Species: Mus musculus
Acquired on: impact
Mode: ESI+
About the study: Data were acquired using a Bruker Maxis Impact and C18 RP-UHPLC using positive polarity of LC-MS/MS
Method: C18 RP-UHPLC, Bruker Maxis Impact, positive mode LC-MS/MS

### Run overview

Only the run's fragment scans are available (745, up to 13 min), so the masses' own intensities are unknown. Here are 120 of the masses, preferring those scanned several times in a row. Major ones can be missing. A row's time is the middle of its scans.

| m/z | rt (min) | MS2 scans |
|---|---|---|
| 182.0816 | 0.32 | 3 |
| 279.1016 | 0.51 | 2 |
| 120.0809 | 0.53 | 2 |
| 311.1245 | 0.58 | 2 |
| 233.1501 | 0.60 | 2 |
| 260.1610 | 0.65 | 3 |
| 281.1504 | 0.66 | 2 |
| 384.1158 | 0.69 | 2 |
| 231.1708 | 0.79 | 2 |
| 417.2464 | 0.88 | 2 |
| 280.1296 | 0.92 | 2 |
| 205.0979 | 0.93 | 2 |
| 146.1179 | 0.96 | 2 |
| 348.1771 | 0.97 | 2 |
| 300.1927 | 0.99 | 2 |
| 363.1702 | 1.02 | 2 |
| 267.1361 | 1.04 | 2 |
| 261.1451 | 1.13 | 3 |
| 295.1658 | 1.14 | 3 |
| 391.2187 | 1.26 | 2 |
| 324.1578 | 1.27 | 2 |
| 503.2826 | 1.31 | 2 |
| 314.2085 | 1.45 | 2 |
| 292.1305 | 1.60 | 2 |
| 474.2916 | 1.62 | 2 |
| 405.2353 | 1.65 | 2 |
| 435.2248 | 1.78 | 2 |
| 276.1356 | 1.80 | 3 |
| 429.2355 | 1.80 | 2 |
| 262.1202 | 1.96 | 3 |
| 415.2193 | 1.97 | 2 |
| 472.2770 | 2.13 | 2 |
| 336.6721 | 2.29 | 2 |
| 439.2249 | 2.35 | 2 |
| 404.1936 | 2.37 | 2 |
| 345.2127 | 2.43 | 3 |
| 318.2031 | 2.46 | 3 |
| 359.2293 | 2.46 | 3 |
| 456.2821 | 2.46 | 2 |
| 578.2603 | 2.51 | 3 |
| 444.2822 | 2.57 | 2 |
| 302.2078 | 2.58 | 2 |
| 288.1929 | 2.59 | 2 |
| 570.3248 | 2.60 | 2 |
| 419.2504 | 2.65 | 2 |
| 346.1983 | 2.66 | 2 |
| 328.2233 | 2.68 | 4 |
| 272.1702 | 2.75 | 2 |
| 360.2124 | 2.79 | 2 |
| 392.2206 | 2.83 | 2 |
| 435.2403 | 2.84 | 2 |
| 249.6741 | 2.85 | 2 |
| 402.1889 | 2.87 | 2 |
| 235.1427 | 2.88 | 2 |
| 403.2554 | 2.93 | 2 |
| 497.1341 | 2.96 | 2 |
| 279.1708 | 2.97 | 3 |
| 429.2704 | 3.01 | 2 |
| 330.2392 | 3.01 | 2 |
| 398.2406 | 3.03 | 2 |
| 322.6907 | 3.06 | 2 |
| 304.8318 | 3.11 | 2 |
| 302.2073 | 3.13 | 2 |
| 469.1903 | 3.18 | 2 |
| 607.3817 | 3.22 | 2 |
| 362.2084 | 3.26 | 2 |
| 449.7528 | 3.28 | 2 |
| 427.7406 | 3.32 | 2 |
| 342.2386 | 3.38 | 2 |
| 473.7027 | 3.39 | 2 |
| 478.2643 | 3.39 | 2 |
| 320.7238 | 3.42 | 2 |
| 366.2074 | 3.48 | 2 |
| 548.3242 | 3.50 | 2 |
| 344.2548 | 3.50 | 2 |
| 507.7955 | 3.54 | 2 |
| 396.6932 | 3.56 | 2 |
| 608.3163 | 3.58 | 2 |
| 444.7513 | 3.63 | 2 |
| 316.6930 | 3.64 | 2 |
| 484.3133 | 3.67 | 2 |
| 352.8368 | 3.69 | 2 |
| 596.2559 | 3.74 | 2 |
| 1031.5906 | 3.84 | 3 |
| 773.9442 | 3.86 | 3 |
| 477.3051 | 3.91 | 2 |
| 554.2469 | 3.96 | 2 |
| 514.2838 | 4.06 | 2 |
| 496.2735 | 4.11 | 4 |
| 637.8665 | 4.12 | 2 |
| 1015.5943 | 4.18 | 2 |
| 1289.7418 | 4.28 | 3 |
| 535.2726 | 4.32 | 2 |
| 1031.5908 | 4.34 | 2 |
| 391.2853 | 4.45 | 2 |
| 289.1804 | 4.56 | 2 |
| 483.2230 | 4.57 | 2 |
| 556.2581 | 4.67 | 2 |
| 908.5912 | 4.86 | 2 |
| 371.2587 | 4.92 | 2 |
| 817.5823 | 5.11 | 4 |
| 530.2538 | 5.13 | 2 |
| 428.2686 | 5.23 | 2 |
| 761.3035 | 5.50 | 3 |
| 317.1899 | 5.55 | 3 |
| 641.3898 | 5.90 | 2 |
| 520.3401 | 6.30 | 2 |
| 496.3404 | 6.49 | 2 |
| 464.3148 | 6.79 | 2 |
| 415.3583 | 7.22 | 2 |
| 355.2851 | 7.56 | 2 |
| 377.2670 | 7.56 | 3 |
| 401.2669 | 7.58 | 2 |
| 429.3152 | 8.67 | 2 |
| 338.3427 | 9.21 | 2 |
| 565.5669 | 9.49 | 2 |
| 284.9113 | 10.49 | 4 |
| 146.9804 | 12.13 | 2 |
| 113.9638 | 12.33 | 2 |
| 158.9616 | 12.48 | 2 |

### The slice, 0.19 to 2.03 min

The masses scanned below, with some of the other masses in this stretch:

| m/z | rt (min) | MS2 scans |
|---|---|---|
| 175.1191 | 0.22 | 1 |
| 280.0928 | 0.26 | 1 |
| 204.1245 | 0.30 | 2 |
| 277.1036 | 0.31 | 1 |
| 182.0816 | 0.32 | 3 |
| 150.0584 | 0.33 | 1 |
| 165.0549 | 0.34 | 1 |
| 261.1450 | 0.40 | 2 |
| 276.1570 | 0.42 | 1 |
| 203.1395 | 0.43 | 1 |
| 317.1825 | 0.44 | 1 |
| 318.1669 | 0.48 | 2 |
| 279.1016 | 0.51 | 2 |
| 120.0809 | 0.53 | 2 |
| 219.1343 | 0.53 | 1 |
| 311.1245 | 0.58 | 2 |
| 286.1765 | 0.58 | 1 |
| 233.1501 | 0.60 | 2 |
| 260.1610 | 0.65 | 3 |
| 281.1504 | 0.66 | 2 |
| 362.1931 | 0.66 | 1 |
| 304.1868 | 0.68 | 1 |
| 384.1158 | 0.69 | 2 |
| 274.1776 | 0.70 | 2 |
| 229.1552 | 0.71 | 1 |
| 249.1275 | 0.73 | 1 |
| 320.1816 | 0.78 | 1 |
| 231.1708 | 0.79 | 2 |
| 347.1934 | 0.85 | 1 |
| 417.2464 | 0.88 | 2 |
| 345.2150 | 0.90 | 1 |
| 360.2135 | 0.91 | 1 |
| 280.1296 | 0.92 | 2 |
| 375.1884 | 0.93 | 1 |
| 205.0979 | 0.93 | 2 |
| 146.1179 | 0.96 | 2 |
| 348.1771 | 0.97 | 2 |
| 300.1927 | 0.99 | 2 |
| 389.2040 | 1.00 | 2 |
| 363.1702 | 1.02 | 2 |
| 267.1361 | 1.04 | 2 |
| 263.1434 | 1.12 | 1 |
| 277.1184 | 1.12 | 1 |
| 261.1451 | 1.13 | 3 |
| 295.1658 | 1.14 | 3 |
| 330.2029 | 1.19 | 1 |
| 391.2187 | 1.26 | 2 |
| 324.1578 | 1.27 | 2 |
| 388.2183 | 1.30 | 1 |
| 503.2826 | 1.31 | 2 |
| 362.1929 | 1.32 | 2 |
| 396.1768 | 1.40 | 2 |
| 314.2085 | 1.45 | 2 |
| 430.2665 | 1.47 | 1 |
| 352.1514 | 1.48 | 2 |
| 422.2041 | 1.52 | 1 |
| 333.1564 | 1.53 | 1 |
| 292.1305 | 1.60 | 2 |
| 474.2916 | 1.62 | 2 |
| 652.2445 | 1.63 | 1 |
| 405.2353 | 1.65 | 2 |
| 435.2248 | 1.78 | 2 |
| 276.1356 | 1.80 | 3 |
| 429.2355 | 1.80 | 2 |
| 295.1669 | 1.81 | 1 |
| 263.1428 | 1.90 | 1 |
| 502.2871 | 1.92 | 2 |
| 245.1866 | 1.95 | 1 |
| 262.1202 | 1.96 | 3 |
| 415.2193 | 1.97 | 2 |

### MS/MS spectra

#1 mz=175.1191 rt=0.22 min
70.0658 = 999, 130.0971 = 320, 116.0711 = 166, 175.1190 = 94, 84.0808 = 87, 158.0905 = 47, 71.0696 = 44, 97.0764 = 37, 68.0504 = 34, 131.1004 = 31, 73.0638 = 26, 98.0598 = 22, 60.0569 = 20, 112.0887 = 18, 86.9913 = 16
Composition C6H15N4O2+; not identified further. Likely class: Carboxylic acids and derivatives.
Peak assignments:
- 70.0658 C4H8N+
- 84.0808 C5H10N+ (CH5N3O2 lost)
- 116.0711 C5H10NO2+ (CH5N3 lost)
- 130.0971 C5H12N3O+ (CH3NO lost)
- 175.1190 C6H15N4O2+ (precursor)

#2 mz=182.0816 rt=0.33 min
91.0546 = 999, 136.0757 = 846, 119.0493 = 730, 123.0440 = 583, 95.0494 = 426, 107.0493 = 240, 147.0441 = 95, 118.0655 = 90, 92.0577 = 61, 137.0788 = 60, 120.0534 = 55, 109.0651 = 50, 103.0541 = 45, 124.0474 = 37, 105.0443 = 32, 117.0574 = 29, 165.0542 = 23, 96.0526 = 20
C9H11NO3, seen as [M+H]+. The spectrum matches Tyrosine, NC(Cc1ccc(O)cc1)C(=O)O (MSI level 2). (Organic acids and derivatives / Carboxylic acids and derivatives).
Peak assignments:
- 91.0546 C7H7+ benzyl/tropylium
- 95.0494 C6H7O+ (C3H5NO2 lost)
- 103.0541 C8H7+ (CH5NO3 lost)
- 107.0493 C7H7O+ hydroxybenzyl
- 109.0651 C7H9O+ (C2H3NO2 lost)
- 118.0655 C8H8N+ (CH2O2 + H2O lost)
- 119.0493 C8H7O+ (CH5NO2 lost)
- 123.0440 C7H7O2+ (C2H5NO lost)
- 147.0441 C9H7O2+ (H2O + NH3 lost)
- 165.0542 C9H9O3+ (NH3 lost)

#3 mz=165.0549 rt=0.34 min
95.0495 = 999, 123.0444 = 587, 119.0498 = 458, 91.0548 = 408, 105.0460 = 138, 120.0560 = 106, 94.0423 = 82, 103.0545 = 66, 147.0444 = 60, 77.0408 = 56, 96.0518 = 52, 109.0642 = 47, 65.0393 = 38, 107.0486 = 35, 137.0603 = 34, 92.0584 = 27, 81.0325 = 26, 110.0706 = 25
Appears at about the same time as scan 2, and the two masses fit one molecule, C9H11NO3, as [M+H]+ there and [M+H-NH3]+ here. The ion is then C9H9O3+.
Peak assignments:
- 91.0548 C7H7+ (C2H2O3 lost)
- 95.0495 C6H7O+ (C3H2O2 lost)
- 103.0545 C8H7+ (CH2O3 lost)
- 109.0642 C7H9O+ (C2O2 lost)
- 119.0498 C8H7O+ (CH2O2 lost)
- 123.0444 C7H7O2+ (C2H2O lost)
- 137.0603 C8H9O2+ (CO lost)
- 147.0444 C9H7O2+ (H2O lost)

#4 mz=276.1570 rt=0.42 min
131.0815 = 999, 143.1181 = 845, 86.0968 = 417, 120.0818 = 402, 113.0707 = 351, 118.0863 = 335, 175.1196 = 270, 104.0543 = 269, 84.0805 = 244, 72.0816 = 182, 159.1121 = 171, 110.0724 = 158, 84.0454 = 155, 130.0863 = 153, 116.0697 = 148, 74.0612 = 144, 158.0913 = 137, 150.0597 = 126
Fragments with one fitting formula: 143.1181 C7H15N2O+, 131.0815 C5H11N2O2+, 118.0863 C5H12NO2+, 113.0707 C5H9N2O+, 86.0968 C5H12N+, 84.0805 C5H10N+, 72.0816 C4H10N+.

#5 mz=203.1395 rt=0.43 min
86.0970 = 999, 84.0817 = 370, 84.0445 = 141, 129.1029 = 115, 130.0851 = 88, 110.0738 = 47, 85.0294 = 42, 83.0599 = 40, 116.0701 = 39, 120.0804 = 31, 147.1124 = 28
C9H19N2O3+; most likely C9H18N2O3 as [M+H]+. No structure assigned. Likely class: Carboxylic acids and derivatives.
Structure candidates for C9H18N2O3 [M+H]+, most likely first:
- Ala-Ile, CCC(C)C(NC(=O)C(C)N)C(=O)O 0.13
- Ala-Leu, CC(C)CC(NC(=O)C(C)N)C(=O)O 0.04
- other 0.83
Peak assignments:
- 84.0445 C4H6NO+
- 84.0817 C5H10N+
- 85.0294 C4H5O2+
- 86.0970 C5H12N+

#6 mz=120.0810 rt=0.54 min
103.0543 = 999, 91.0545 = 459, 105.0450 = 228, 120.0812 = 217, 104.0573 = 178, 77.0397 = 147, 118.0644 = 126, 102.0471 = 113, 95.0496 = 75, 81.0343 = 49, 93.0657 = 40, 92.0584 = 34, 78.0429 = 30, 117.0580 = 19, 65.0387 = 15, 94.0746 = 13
Composition C8H10N+; not identified further. Possibly formed in the source.
Peak assignments:
- 91.0545 C7H7+ (CH3N lost)
- 102.0471 C8H6+•
- 103.0543 C8H7+ (NH3 lost)

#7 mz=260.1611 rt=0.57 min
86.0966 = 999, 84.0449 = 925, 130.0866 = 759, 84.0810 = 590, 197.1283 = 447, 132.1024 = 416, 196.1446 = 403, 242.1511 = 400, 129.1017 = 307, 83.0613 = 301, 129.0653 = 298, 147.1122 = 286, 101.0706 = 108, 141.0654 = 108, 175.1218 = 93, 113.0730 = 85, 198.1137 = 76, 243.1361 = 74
C11H22N3O4+; most likely C11H21N3O4 as [M+H]+. No structure assigned. Likely class: Carboxylic acids and derivatives.
Peak assignments:
- 83.0613 C4H7N2+
- 84.0449 C4H6NO+
- 84.0810 C5H10N+
- 86.0966 C5H12N+
- 101.0706 C4H9N2O+
- 129.0653 C5H9N2O2+
- 130.0866 C6H12NO2+
- 132.1024 C6H14NO2+
- 141.0654 C6H9N2O2+
- 147.1122 C6H15N2O2+
- 196.1446 C10H18N3O+ (CH2O2 + H2O lost)
- 197.1283 C10H17N2O2+ (CH5NO2 lost)
- 198.1137 C10H16NO3+ (CH6N2O lost)
- 242.1511 C11H20N3O3+ (H2O lost)

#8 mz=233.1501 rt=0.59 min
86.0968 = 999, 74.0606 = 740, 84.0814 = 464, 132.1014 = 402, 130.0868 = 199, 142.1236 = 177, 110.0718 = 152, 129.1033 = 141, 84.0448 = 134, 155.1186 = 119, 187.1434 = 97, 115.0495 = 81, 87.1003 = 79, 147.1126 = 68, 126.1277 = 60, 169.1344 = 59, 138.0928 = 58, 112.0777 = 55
C10H21N2O4+; most likely C10H20N2O4 as [M+H]+. No structure assigned. Likely class: Carboxylic acids and derivatives.
Structure candidates for C10H20N2O4 [M+H]+, most likely first:
- Thr-Ile, CCC(C)C(NC(=O)C(N)C(C)O)C(=O)O 0.18
- Threonylleucine, CC(C)CC(NC(=O)C(N)C(C)O)C(=O)O 0.06
- other 0.76
Peak assignments:
- 74.0606 C3H8NO+
- 84.0448 C4H6NO+
- 84.0814 C5H10N+
- 86.0968 C5H12N+
- 115.0495 C4H7N2O2+
- 126.1277 C8H16N+
- 130.0868 C6H12NO2+
- 132.1014 C6H14NO2+
- 142.1236 C8H16NO+ (C2H5NO3 lost)
- 147.1126 C6H15N2O2+ (C4H6O2 lost)
- 155.1186 C8H15N2O+ (C2H6O3 lost)
- 169.1344 C9H17N2O+ (CH2O2 + H2O lost)
- 187.1434 C9H19N2O2+ (CH2O2 lost)

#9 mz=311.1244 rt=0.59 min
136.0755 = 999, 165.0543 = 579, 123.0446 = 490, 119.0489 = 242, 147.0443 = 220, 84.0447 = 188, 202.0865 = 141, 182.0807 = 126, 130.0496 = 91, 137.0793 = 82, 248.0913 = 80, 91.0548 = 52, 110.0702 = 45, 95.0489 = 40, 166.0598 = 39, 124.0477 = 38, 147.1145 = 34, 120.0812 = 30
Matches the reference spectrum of Glutamyltyrosine. Formula C14H18N2O6, ion [M+H]+, structure NC(CCC(=O)NC(Cc1ccc(O)cc1)C(=O)O)C(=O)O. Compound class: Organic acids and derivatives > Carboxylic acids and derivatives.
Peak assignments:
- 84.0447 C4H6NO+
- 91.0548 C7H7+ benzyl/tropylium
- 95.0489 C6H7O+
- 119.0489 C8H7O+
- 123.0446 C7H7O2+
- 130.0496 C5H8NO3+
- 147.0443 C9H7O2+
- 165.0543 C9H9O3+
- 182.0807 C9H12NO3+
- 202.0865 C12H12NO2+
- 248.0913 C13H14NO4+ (CH5NO2 lost)

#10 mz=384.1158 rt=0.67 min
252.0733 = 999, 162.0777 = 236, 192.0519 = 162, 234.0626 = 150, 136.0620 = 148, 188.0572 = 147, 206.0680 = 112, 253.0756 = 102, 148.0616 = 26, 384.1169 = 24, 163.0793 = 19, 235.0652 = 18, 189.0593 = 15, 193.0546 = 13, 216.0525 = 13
[M+H]+, C14H17N5O8, O=C(O)CC(Nc1ncnc2c1ncn2C1OC(CO)C(O)C1O)C(=O)O, S-N6-succinyladenosine [level 2]. Class: Purine nucleosides.
Peak assignments:
- 136.0620 C5H6N5+ protonated adenine
- 162.0777 C7H8N5+
- 188.0572 C8H6N5O+
- 192.0519 C7H6N5O2+
- 206.0680 C8H8N5O2+
- 216.0525 C9H6N5O2+
- 234.0626 C9H8N5O3+
- 252.0733 C9H10N5O4+
- 384.1169 C14H18N5O8+ (precursor)

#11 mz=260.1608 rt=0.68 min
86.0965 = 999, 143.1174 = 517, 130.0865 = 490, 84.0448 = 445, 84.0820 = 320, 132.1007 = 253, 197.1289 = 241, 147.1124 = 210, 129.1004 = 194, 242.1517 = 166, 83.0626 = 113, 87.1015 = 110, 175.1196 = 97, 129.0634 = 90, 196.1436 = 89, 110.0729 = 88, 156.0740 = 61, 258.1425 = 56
C11H22N3O4+; most likely C11H21N3O4 as [M+H]+. No structure assigned. Likely class: Carboxylic acids and derivatives.
Structure candidates for C11H21N3O4 [M+H]+, most likely first:
- Gly-Ile-Ala, CCC(C)C(NC(=O)CN)C(=O)NC(C)C(=O)O 0.09
- Gly-Ala-Ile, CCC(C)C(NC(=O)C(C)NC(=O)CN)C(=O)O 0.06
- Ala-Gly-Ile, CCC(C)C(NC(=O)CNC(=O)C(C)N)C(=O)O 0.04
- Gly-Leu-Ala, CC(C)CC(NC(=O)CN)C(=O)NC(C)C(=O)O 0.03
- other 0.78
Peak assignments:
- 84.0448 C4H6NO+
- 86.0965 C5H12N+
- 130.0865 C6H12NO2+
- 143.1174 C7H15N2O+
- 147.1124 C6H15N2O2+
- 197.1289 C10H17N2O2+ (CH5NO2 lost)

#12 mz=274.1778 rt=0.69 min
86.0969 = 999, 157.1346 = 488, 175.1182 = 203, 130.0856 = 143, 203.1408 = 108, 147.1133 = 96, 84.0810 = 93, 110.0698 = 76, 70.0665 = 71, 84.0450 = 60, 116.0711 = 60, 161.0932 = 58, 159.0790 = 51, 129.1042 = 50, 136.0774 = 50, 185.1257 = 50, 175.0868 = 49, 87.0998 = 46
C12H24N3O4+; most likely C12H23N3O4 as [M+H]+. No structure assigned. Likely class: Polypeptides.
Structure candidates for C12H23N3O4 [M+H]+, most likely first:
- Ile-Ala-Ala, CCC(C)C(N)C(=O)NC(C)C(=O)NC(C)C(=O)O 0.15
- Leu-Ala-Ala, CC(C)CC(N)C(=O)NC(C)C(=O)NC(C)C(=O)O 0.11
- other 0.74
Peak assignments:
- 84.0450 C4H6NO+
- 84.0810 C5H10N+
- 86.0969 C5H12N+
- 116.0711 C5H10NO2+
- 130.0856 C6H12NO2+
- 147.1133 C6H15N2O2+
- 157.1346 C8H17N2O+
- 161.0932 C6H13N2O3+
- 175.0868 C10H11N2O+

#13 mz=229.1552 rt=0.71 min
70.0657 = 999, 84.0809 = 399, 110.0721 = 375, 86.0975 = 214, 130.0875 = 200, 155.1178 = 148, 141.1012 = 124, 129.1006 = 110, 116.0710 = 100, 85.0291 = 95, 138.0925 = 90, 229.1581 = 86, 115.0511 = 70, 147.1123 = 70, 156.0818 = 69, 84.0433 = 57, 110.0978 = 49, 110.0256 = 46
C11H21N2O3+; most likely C11H20N2O3 as [M+H]+. No structure assigned. Likely class: Carboxylic acids and derivatives.
Peak assignments:
- 70.0657 C4H8N+
- 84.0809 C5H10N+
- 85.0291 C4H5O2+
- 86.0975 C5H12N+
- 115.0511 C4H7N2O2+
- 116.0710 C5H10NO2+
- 138.0925 C8H12NO+ (C3H9NO2 lost)
- 147.1123 C6H15N2O2+ (C5H6O lost)
- 155.1178 C8H15N2O+ (C3H6O2 lost)

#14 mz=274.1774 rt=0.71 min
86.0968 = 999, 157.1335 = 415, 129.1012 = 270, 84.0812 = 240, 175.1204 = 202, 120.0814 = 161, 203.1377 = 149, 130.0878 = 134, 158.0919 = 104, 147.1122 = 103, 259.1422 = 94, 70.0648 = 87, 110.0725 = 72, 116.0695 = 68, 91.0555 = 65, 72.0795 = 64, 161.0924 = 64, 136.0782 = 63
C12H24N3O4+; most likely C12H23N3O4 as [M+H]+. No structure assigned. Likely class: Polypeptides.
Structure candidates for C12H23N3O4 [M+H]+, most likely first:
- Ile-Ala-Ala, CCC(C)C(N)C(=O)NC(C)C(=O)NC(C)C(=O)O 0.15
- Leu-Ala-Ala, CC(C)CC(N)C(=O)NC(C)C(=O)NC(C)C(=O)O 0.11
- other 0.74
Peak assignments:
- 70.0648 C4H8N+
- 84.0812 C5H10N+
- 86.0968 C5H12N+
- 147.1122 C6H15N2O2+
- 157.1335 C8H17N2O+
- 158.0919 C6H12N3O2+
- 161.0924 C6H13N2O3+

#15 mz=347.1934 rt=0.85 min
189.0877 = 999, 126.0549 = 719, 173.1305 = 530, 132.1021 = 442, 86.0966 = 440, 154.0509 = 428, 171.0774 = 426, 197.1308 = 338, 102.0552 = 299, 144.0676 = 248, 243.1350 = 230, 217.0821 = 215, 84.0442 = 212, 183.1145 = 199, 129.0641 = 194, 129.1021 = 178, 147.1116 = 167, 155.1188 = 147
C14H27N4O6+; most likely C14H26N4O6 as [M+H]+. No structure assigned.
Peak assignments:
- 84.0442 C4H6NO+
- 86.0966 C5H12N+
- 102.0552 C4H8NO2+
- 126.0549 C6H8NO2+
- 132.1021 C6H14NO2+
- 144.0676 C9H8N2+•
- 154.0509 C7H8NO3+
- 155.1188 C8H15N2O+
- 171.0774 C7H11N2O3+
- 189.0877 C7H13N2O4+
- 217.0821 C8H13N2O5+
- 243.1350 C11H19N2O4+

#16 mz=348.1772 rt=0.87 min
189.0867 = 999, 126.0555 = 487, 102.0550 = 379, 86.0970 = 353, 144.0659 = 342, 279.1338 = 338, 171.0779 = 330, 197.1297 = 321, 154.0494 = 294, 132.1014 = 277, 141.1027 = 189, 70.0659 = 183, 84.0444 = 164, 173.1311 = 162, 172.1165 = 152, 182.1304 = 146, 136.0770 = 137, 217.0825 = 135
C14H26N3O7+; most likely C14H25N3O7 as [M+H]+. No structure assigned.
Peak assignments:
- 70.0659 C4H8N+
- 84.0444 C4H6NO+
- 86.0970 C5H12N+
- 102.0550 C4H8NO2+
- 126.0555 C6H8NO2+
- 132.1014 C6H14NO2+
- 141.1027 C7H13N2O+
- 144.0659 C6H10NO3+
- 154.0494 C7H8NO3+
- 189.0867 C7H13N2O4+
- 197.1297 C10H17N2O2+
- 217.0825 C8H13N2O5+

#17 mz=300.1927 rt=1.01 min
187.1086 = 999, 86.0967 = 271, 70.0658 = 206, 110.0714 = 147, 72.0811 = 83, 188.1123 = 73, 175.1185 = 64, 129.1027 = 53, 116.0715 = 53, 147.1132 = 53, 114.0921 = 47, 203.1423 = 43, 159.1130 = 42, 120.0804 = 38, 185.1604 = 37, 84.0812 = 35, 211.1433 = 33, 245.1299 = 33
Level 3: related to the [M+H]+ ion of Leucylproline, CC(C)CC(N)C(=O)N1CCCC1C(=O)O, with +C3H5NO (+71.0371 Da). Formula C14H25N3O4, [M+H]+. The scaffold is a hypothesis.
Peak assignments:
- 70.0658 C4H8N+
- 72.0811 C4H10N+
- 84.0812 C5H10N+
- 86.0967 C5H12N+
- 110.0714 C5H8N3+
- 116.0715 C5H10NO2+
- 147.1132 C6H15N2O2+
- 187.1086 C8H15N2O3+

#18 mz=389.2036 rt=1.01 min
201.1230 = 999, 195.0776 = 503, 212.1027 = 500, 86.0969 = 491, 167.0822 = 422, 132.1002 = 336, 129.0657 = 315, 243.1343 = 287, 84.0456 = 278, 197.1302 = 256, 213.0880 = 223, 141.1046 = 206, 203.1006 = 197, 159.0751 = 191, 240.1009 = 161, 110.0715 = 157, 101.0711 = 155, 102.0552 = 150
C16H29N4O7+; most likely C16H28N4O7 as [M+H]+. No structure assigned.
Structure candidates for C16H28N4O7 [M+H]+, most likely first:
- Glu-Gln-Leu, CC(C)CC(NC(=O)C(CCC(N)=O)NC(=O)C(N)CCC(=O)O)C(=O)O 0.08
- Glu-Gln-Ile, CCC(C)C(NC(=O)C(CCC(N)=O)NC(=O)C(N)CCC(=O)O)C(=O)O 0.03
- Gln-Glu-Ile, CCC(C)C(NC(=O)C(CCC(=O)O)NC(=O)C(N)CCC(N)=O)C(=O)O 0.03
- other 0.86
Peak assignments:
- 86.0969 C5H12N+
- 101.0711 C4H9N2O+
- 102.0552 C4H8NO2+
- 110.0715 C5H8N3+
- 129.0657 C5H9N2O2+
- 167.0822 C8H11N2O2+
- 195.0776 C9H11N2O3+
- 201.1230 C9H17N2O3+
- 212.1027 C9H14N3O3+
- 213.0880 C9H13N2O4+
- 240.1009 C13H12N4O+•
- 243.1343 C11H19N2O4+

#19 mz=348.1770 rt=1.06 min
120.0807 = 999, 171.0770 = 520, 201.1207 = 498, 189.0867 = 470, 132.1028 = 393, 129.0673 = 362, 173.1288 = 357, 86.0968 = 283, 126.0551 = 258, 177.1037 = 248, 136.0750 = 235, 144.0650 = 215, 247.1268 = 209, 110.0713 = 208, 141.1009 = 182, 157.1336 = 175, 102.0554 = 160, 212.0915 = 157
C14H26N3O7+; most likely C14H25N3O7 as [M+H]+. No structure assigned.
Peak assignments:
- 86.0968 C5H12N+
- 102.0554 C4H8NO2+
- 110.0713 C5H8N3+
- 126.0551 C6H8NO2+
- 132.1028 C6H14NO2+
- 144.0650 C6H10NO3+
- 157.1336 C8H17N2O+
- 171.0770 C7H11N2O3+
- 173.1288 C8H17N2O2+
- 189.0867 C7H13N2O4+
- 212.0915 C10H14NO4+

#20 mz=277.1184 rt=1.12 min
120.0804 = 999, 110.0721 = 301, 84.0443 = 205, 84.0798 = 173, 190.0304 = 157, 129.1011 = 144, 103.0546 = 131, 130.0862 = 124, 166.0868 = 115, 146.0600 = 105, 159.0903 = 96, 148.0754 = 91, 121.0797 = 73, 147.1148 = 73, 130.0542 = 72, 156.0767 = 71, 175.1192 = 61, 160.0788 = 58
Composition C14H17N2O4+; not identified further. Likely class: Carboxylic acids and derivatives.
Peak assignments:
- 84.0443 C4H6NO+
- 103.0546 C8H7+
- 130.0862 C6H12NO2+
- 146.0600 C9H8NO+
- 148.0754 C9H10NO+
- 166.0868 C9H12NO2+

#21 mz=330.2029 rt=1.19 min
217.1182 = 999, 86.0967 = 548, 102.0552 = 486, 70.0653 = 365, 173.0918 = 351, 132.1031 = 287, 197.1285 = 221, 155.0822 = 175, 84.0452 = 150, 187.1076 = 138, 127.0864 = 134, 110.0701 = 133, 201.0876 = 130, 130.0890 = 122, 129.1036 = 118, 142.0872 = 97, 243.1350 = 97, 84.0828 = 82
C15H28N3O5+; most likely C15H27N3O5 as [M+H]+. No structure assigned.
Structure candidates for C15H27N3O5 [M+H]+, most likely first:
- Ile-Pro-Thr, CCC(C)C(N)C(=O)N1CCCC1C(=O)NC(C(=O)O)C(C)O 0.08
- Leu-Thr-Pro, CC(C)CC(N)C(=O)NC(C(=O)N1CCCC1C(=O)O)C(C)O 0.04
- other 0.88
Peak assignments:
- 70.0653 C4H8N+
- 84.0452 C4H6NO+
- 86.0967 C5H12N+
- 102.0552 C4H8NO2+
- 127.0864 C6H11N2O+
- 142.0872 C7H12NO2+
- 155.0822 C7H11N2O2+
- 173.0918 C7H13N2O3+
- 187.1076 C8H15N2O3+
- 197.1285 C10H17N2O2+
- 201.0876 C8H13N2O4+
- 217.1182 C9H17N2O4+
- 243.1350 C11H19N2O4+ (C4H9NO lost)

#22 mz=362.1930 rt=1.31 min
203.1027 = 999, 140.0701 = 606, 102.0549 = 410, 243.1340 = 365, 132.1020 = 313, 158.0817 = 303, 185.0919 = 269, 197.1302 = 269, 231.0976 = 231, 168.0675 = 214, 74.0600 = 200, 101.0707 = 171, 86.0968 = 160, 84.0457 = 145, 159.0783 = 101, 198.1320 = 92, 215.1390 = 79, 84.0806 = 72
C15H28N3O7+; most likely C15H27N3O7 as [M+H]+. No structure assigned.
Structure candidates for C15H27N3O7 [M+H]+, most likely first:
- Thr-Glu-Leu, CC(C)CC(NC(=O)C(CCC(=O)O)NC(=O)C(N)C(C)O)C(=O)O 0.16
- Thr-Glu-Ile, CCC(C)C(NC(=O)C(CCC(=O)O)NC(=O)C(N)C(C)O)C(=O)O 0.14
- other 0.70
Peak assignments:
- 74.0600 C3H8NO+
- 84.0806 C5H10N+
- 86.0968 C5H12N+
- 101.0707 C4H9N2O+
- 102.0549 C4H8NO2+
- 132.1020 C6H14NO2+
- 140.0701 C7H10NO2+
- 158.0817 C7H12NO3+
- 168.0675 C11H8N2+•
- 185.0919 C8H13N2O3+
- 203.1027 C8H15N2O4+
- 215.1390 C10H19N2O3+
- 231.0976 C9H15N2O5+
- 243.1340 C11H19N2O4+

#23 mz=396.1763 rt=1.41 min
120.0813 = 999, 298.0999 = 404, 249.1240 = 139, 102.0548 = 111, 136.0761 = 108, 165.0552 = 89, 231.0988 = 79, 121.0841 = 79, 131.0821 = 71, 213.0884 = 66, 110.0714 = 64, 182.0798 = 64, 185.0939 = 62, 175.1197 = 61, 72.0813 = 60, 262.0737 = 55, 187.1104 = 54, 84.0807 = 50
C18H26N3O7+; most likely C18H25N3O7 as [M+H]+. No structure assigned.
Structure candidates for C18H25N3O7 [M+H]+, most likely first:
- Phe-Glu-Thr, CC(O)C(NC(=O)C(CCC(=O)O)NC(=O)C(N)Cc1ccccc1)C(=O)O 0.06
- Glu-Phe-Thr, CC(O)C(NC(=O)C(Cc1ccccc1)NC(=O)C(N)CCC(=O)O)C(=O)O 0.05
- other 0.89
Peak assignments:
- 72.0813 C4H10N+
- 84.0807 C5H10N+
- 102.0548 C4H8NO2+
- 110.0714 C5H8N3+
- 131.0821 C5H11N2O2+
- 165.0552 C9H9O3+
- 231.0988 C9H15N2O5+
- 249.1240 C13H17N2O3+

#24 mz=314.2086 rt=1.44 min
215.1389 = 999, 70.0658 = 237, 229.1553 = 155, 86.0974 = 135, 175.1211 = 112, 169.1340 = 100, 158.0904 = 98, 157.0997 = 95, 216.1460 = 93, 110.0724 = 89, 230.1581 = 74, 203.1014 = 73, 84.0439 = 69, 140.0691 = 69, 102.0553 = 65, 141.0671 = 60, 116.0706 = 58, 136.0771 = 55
C15H28N3O4+; most likely C15H27N3O4 as [M+H]+. No structure assigned.
Structure candidates for C15H27N3O4 [M+H]+, most likely first:
- Val-Pro-Val, CC(C)C(N)C(=O)N1CCCC1C(=O)NC(C(=O)O)C(C)C 0.21
- Pro-Val-Val, CC(C)C(NC(=O)C(NC(=O)C1CCCN1)C(C)C)C(=O)O 0.06
- other 0.73
Peak assignments:
- 70.0658 C4H8N+
- 84.0439 C4H6NO+
- 86.0974 C5H12N+
- 102.0553 C4H8NO2+
- 116.0706 C5H10NO2+
- 169.1340 C9H17N2O+
- 215.1389 C10H19N2O3+ (C5H9NO lost)
- 229.1553 C11H21N2O3+ (C4H7NO lost)

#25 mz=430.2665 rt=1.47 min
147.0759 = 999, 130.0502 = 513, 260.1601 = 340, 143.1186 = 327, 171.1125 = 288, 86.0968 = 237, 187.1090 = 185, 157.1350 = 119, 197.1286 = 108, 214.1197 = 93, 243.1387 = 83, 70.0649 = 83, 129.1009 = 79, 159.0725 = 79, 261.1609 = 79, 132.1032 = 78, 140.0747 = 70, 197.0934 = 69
C19H36N5O6+; most likely C19H35N5O6 as [M+H]+. No structure assigned. Likely class: Polypeptides.
Structure candidates for C19H35N5O6 [M+H]+, most likely first:
- CC(C)CC(NC(=O)C(NC(=O)C(C)N)C(C)C)C(=O)NC(CCC(N)=O)C(=O)O (in silico) 0.09
- CCC(C)C(NC(=O)C(NC(=O)C(C)N)C(C)C)C(=O)NC(CCC(N)=O)C(=O)O (in silico) 0.03
- other 0.88
Peak assignments:
- 70.0649 C4H8N+
- 86.0968 C5H12N+
- 130.0502 C5H8NO3+
- 143.1186 C7H15N2O+
- 147.0759 C5H11N2O3+
- 171.1125 C8H15N2O2+
- 197.1286 C10H17N2O2+
- 214.1197 C9H16N3O3+
- 243.1387 C16H19O2+
- 260.1601 C11H22N3O4+

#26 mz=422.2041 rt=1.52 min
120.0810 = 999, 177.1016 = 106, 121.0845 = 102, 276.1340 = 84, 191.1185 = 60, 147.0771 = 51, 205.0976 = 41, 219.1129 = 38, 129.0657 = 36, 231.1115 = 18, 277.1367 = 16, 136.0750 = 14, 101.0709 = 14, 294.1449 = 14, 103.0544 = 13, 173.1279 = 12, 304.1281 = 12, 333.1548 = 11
C19H28N5O6+; most likely C19H27N5O6 as [M+H]+. No structure assigned. Likely class: Polypeptides.
Peak assignments:
- 147.0771 C5H11N2O3+
- 177.1016 C10H13N2O+
- 191.1185 C11H15N2O+
- 205.0976 C11H13N2O2+
- 276.1340 C14H18N3O3+

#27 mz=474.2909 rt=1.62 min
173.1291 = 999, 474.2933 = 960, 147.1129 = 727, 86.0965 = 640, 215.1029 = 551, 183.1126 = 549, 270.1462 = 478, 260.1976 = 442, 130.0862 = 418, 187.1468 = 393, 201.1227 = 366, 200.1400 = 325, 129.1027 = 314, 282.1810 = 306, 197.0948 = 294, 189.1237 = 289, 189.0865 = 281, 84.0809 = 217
C21H40N5O7+; most likely C21H39N5O7 as [M+H]+. No structure assigned.
Peak assignments:
- 84.0809 C5H10N+
- 86.0965 C5H12N+
- 130.0862 C6H12NO2+
- 147.1129 C6H15N2O2+
- 173.1291 C8H17N2O2+
- 183.1126 C9H15N2O2+
- 189.0865 C7H13N2O4+
- 189.1237 C8H17N2O3+
- 197.0948 C12H11N3+•
- 200.1400 C9H18N3O2+
- 215.1029 C9H15N2O4+
- 260.1976 C12H26N3O3+
- 282.1810 C14H24N3O3+
- 474.2933 C21H40N5O7+ (precursor)

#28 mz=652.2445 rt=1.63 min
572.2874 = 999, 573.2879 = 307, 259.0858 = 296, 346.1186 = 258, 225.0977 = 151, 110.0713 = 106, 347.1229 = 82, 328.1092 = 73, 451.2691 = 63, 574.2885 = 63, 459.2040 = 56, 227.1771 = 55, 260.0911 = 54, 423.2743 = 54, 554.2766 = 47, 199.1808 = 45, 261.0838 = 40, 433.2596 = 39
Precursor loses SO3 to 572.2874. Fragments with one fitting formula: 110.0713 C5H8N3+.

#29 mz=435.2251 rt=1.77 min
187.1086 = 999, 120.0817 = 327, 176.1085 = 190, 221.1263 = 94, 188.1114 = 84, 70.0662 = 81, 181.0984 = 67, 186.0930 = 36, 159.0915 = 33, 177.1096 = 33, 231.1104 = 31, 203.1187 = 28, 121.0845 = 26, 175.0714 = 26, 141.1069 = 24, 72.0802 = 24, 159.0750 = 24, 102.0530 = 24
C21H31N4O6+; most likely C21H30N4O6 as [M+H]+. No structure assigned. Likely class: Polypeptides.
Structure candidates for C21H30N4O6 [M+H]+, most likely first:
- CC(NC(=O)C1CCCN1C(=O)C(NC(=O)C(N)Cc1ccccc1)C(C)O)C(=O)O (in silico) 0.21
- other 0.79
Peak assignments:
- 181.0984 C9H13N2O2+
- 187.1086 C8H15N2O3+

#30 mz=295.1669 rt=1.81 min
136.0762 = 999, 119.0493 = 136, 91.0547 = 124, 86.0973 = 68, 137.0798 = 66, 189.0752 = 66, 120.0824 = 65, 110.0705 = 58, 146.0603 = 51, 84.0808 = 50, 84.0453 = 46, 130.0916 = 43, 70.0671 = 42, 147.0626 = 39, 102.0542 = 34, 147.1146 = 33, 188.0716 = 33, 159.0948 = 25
H-Tyr-Leu-OH, CC(C)CC(NC(=O)C(N)Cc1ccc(O)cc1)C(=O)O or a close isomer (C15H22N2O4, [M+H]+). Likely class: Carboxylic acids and derivatives.
Structure candidates for C15H22N2O4 [M+H]+, most likely first:
- H-Tyr-Leu-OH, CC(C)CC(NC(=O)C(N)Cc1ccc(O)cc1)C(=O)O 0.39
- H-Tyr-Ile-OH, CCC(C)C(NC(=O)C(N)Cc1ccc(O)cc1)C(=O)O 0.09
- other 0.52
Peak assignments:
- 84.0453 C4H6NO+
- 84.0808 C5H10N+
- 86.0973 C5H12N+
- 91.0547 C7H7+
- 119.0493 C8H7O+
- 146.0603 C9H8NO+

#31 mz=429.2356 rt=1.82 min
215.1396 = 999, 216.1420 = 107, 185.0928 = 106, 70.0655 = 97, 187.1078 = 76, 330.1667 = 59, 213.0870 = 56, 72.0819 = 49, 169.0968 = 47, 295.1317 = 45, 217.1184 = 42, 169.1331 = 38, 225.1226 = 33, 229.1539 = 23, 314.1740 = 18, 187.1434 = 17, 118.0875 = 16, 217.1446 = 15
C19H33N4O7+; most likely C19H32N4O7 as [M+H]+. No structure assigned. Likely class: Polypeptides.
Structure candidates for C19H32N4O7 [M+H]+, most likely first:
- CC(C)C(N)C(=O)NC(CC(=O)O)C(=O)N1CCCC1C(=O)NC(C(=O)O)C(C)C (in silico) 0.16
- other 0.84
Peak assignments:
- 70.0655 C4H8N+
- 72.0819 C4H10N+
- 169.0968 C8H13N2O2+
- 185.0928 C8H13N2O3+
- 187.1078 C8H15N2O3+
- 213.0870 C9H13N2O4+
- 215.1396 C10H19N2O3+
- 217.1184 C9H17N2O4+
- 330.1667 C14H24N3O6+ (C5H9NO lost)

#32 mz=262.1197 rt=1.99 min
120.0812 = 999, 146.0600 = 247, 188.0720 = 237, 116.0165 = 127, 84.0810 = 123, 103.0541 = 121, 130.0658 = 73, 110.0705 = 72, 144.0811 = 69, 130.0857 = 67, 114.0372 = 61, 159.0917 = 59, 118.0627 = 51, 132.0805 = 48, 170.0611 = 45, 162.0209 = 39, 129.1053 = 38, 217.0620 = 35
C13H16N3O3+; most likely C13H15N3O3 as [M+H]+. No structure assigned. Likely class: Carboxylic acids and derivatives.
Structure candidates for C13H15N3O3 [M+H]+, most likely first:
- Glycyl-tryptophan, NCC(=O)NC(Cc1c[nH]c2ccccc12)C(=O)O 0.36
- other 0.64
Peak assignments:
- 84.0810 C5H10N+
- 103.0541 C8H7+
- 110.0705 C5H8N3+
- 130.0658 C9H8N+
- 130.0857 C6H12NO2+
- 132.0805 C9H10N+
- 144.0811 C10H10N+
- 146.0600 C9H8NO+
- 159.0917 C10H11N2+
- 170.0611 C11H8NO+ (C2H8N2O2 lost)

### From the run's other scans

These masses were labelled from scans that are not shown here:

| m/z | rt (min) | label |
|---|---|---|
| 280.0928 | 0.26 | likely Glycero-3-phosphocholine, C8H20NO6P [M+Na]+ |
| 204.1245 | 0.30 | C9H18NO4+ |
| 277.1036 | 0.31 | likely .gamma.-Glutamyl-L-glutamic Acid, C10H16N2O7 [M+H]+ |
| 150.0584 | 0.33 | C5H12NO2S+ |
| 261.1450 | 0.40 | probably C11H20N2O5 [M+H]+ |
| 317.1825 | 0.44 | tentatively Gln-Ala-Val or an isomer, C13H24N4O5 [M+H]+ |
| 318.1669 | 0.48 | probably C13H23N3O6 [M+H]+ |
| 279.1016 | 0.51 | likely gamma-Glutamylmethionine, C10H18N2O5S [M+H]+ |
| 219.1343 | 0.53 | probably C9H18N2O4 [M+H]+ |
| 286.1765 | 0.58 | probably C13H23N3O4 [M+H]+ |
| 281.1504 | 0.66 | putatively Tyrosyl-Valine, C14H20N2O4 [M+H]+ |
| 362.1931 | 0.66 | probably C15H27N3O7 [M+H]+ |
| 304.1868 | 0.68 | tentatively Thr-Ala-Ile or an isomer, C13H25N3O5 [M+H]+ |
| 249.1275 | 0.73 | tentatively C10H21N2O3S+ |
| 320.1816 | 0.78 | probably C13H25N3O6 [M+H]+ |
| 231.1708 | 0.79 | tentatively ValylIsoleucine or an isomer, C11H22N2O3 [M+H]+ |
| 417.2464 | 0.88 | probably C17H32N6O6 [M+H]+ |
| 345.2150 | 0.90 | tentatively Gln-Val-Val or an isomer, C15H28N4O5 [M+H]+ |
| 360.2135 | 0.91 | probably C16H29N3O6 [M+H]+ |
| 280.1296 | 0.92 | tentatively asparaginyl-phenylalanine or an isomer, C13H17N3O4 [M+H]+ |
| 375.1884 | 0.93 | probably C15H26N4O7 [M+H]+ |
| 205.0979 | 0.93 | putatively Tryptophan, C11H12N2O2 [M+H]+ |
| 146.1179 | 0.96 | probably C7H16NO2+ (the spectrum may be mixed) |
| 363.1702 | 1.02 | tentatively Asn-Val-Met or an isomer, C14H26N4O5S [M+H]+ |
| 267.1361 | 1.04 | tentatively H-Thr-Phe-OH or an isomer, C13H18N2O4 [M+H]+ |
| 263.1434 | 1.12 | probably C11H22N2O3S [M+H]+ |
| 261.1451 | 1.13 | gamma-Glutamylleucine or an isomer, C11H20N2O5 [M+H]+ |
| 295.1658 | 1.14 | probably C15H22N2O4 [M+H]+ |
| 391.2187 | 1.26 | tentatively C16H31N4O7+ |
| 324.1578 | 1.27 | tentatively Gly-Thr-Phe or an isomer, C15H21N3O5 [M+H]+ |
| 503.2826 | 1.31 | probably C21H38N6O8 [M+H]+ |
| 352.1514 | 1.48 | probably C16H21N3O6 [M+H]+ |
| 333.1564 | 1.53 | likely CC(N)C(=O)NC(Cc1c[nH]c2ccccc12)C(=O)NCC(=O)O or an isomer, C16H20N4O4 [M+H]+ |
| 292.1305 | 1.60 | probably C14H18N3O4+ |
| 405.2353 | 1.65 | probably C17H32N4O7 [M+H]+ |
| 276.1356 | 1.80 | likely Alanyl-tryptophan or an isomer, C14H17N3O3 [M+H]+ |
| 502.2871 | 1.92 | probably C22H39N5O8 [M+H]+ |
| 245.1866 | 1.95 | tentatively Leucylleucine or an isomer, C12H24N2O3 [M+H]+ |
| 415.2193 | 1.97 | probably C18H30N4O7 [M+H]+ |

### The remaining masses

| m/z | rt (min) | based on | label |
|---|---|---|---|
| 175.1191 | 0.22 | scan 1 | C6H15N4O2+ |
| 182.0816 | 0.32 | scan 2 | putatively Tyrosine, C9H11NO3 [M+H]+ |
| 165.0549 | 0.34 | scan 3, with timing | probably [M+H-NH3]+ of the molecule that gives 182.0816 (putatively Tyrosine) |
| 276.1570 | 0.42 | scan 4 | unlabelled |
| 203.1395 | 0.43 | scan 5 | probably C9H18N2O3 [M+H]+ |
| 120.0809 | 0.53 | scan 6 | C8H10N+ |
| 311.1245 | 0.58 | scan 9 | putatively Glutamyltyrosine, C14H18N2O6 [M+H]+ |
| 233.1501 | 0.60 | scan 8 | probably C10H20N2O4 [M+H]+ |
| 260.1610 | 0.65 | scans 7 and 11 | probably C11H21N3O4 [M+H]+ |
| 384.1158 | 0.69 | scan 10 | putatively S-N6-succinyladenosine, C14H17N5O8 [M+H]+ |
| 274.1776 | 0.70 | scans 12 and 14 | probably C12H23N3O4 [M+H]+ |
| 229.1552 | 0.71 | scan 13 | probably C11H20N2O3 [M+H]+ |
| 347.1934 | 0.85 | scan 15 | probably C14H26N4O6 [M+H]+ |
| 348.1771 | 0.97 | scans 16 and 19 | probably C14H25N3O7 [M+H]+ |
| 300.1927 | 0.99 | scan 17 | probably C14H25N3O4 [M+H]+ |
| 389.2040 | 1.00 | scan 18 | probably C16H28N4O7 [M+H]+ |
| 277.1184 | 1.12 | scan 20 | C14H17N2O4+ |
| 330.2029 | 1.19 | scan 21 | probably C15H27N3O5 [M+H]+ |
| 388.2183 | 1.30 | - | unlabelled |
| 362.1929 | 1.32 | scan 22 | probably C15H27N3O7 [M+H]+ |
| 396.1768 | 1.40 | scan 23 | probably C18H25N3O7 [M+H]+ |
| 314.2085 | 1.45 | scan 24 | probably C15H27N3O4 [M+H]+ |
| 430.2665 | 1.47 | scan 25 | probably C19H35N5O6 [M+H]+ |
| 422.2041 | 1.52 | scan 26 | probably C19H27N5O6 [M+H]+ |
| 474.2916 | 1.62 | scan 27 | probably C21H39N5O7 [M+H]+ |
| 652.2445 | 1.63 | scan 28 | unlabelled |
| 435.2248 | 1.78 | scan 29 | probably C21H30N4O6 [M+H]+ |
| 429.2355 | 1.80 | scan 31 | probably C19H32N4O7 [M+H]+ |
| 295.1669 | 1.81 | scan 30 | H-Tyr-Leu-OH or an isomer, C15H22N2O4 [M+H]+ |
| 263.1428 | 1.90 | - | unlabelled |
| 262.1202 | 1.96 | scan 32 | probably C13H15N3O3 [M+H]+ |

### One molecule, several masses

- At 0.32 min, 2 masses probably come from one molecule, putatively Tyrosine (C9H11NO3): 182.0816 [M+H]+ and 165.0549 [M+H-NH3]+.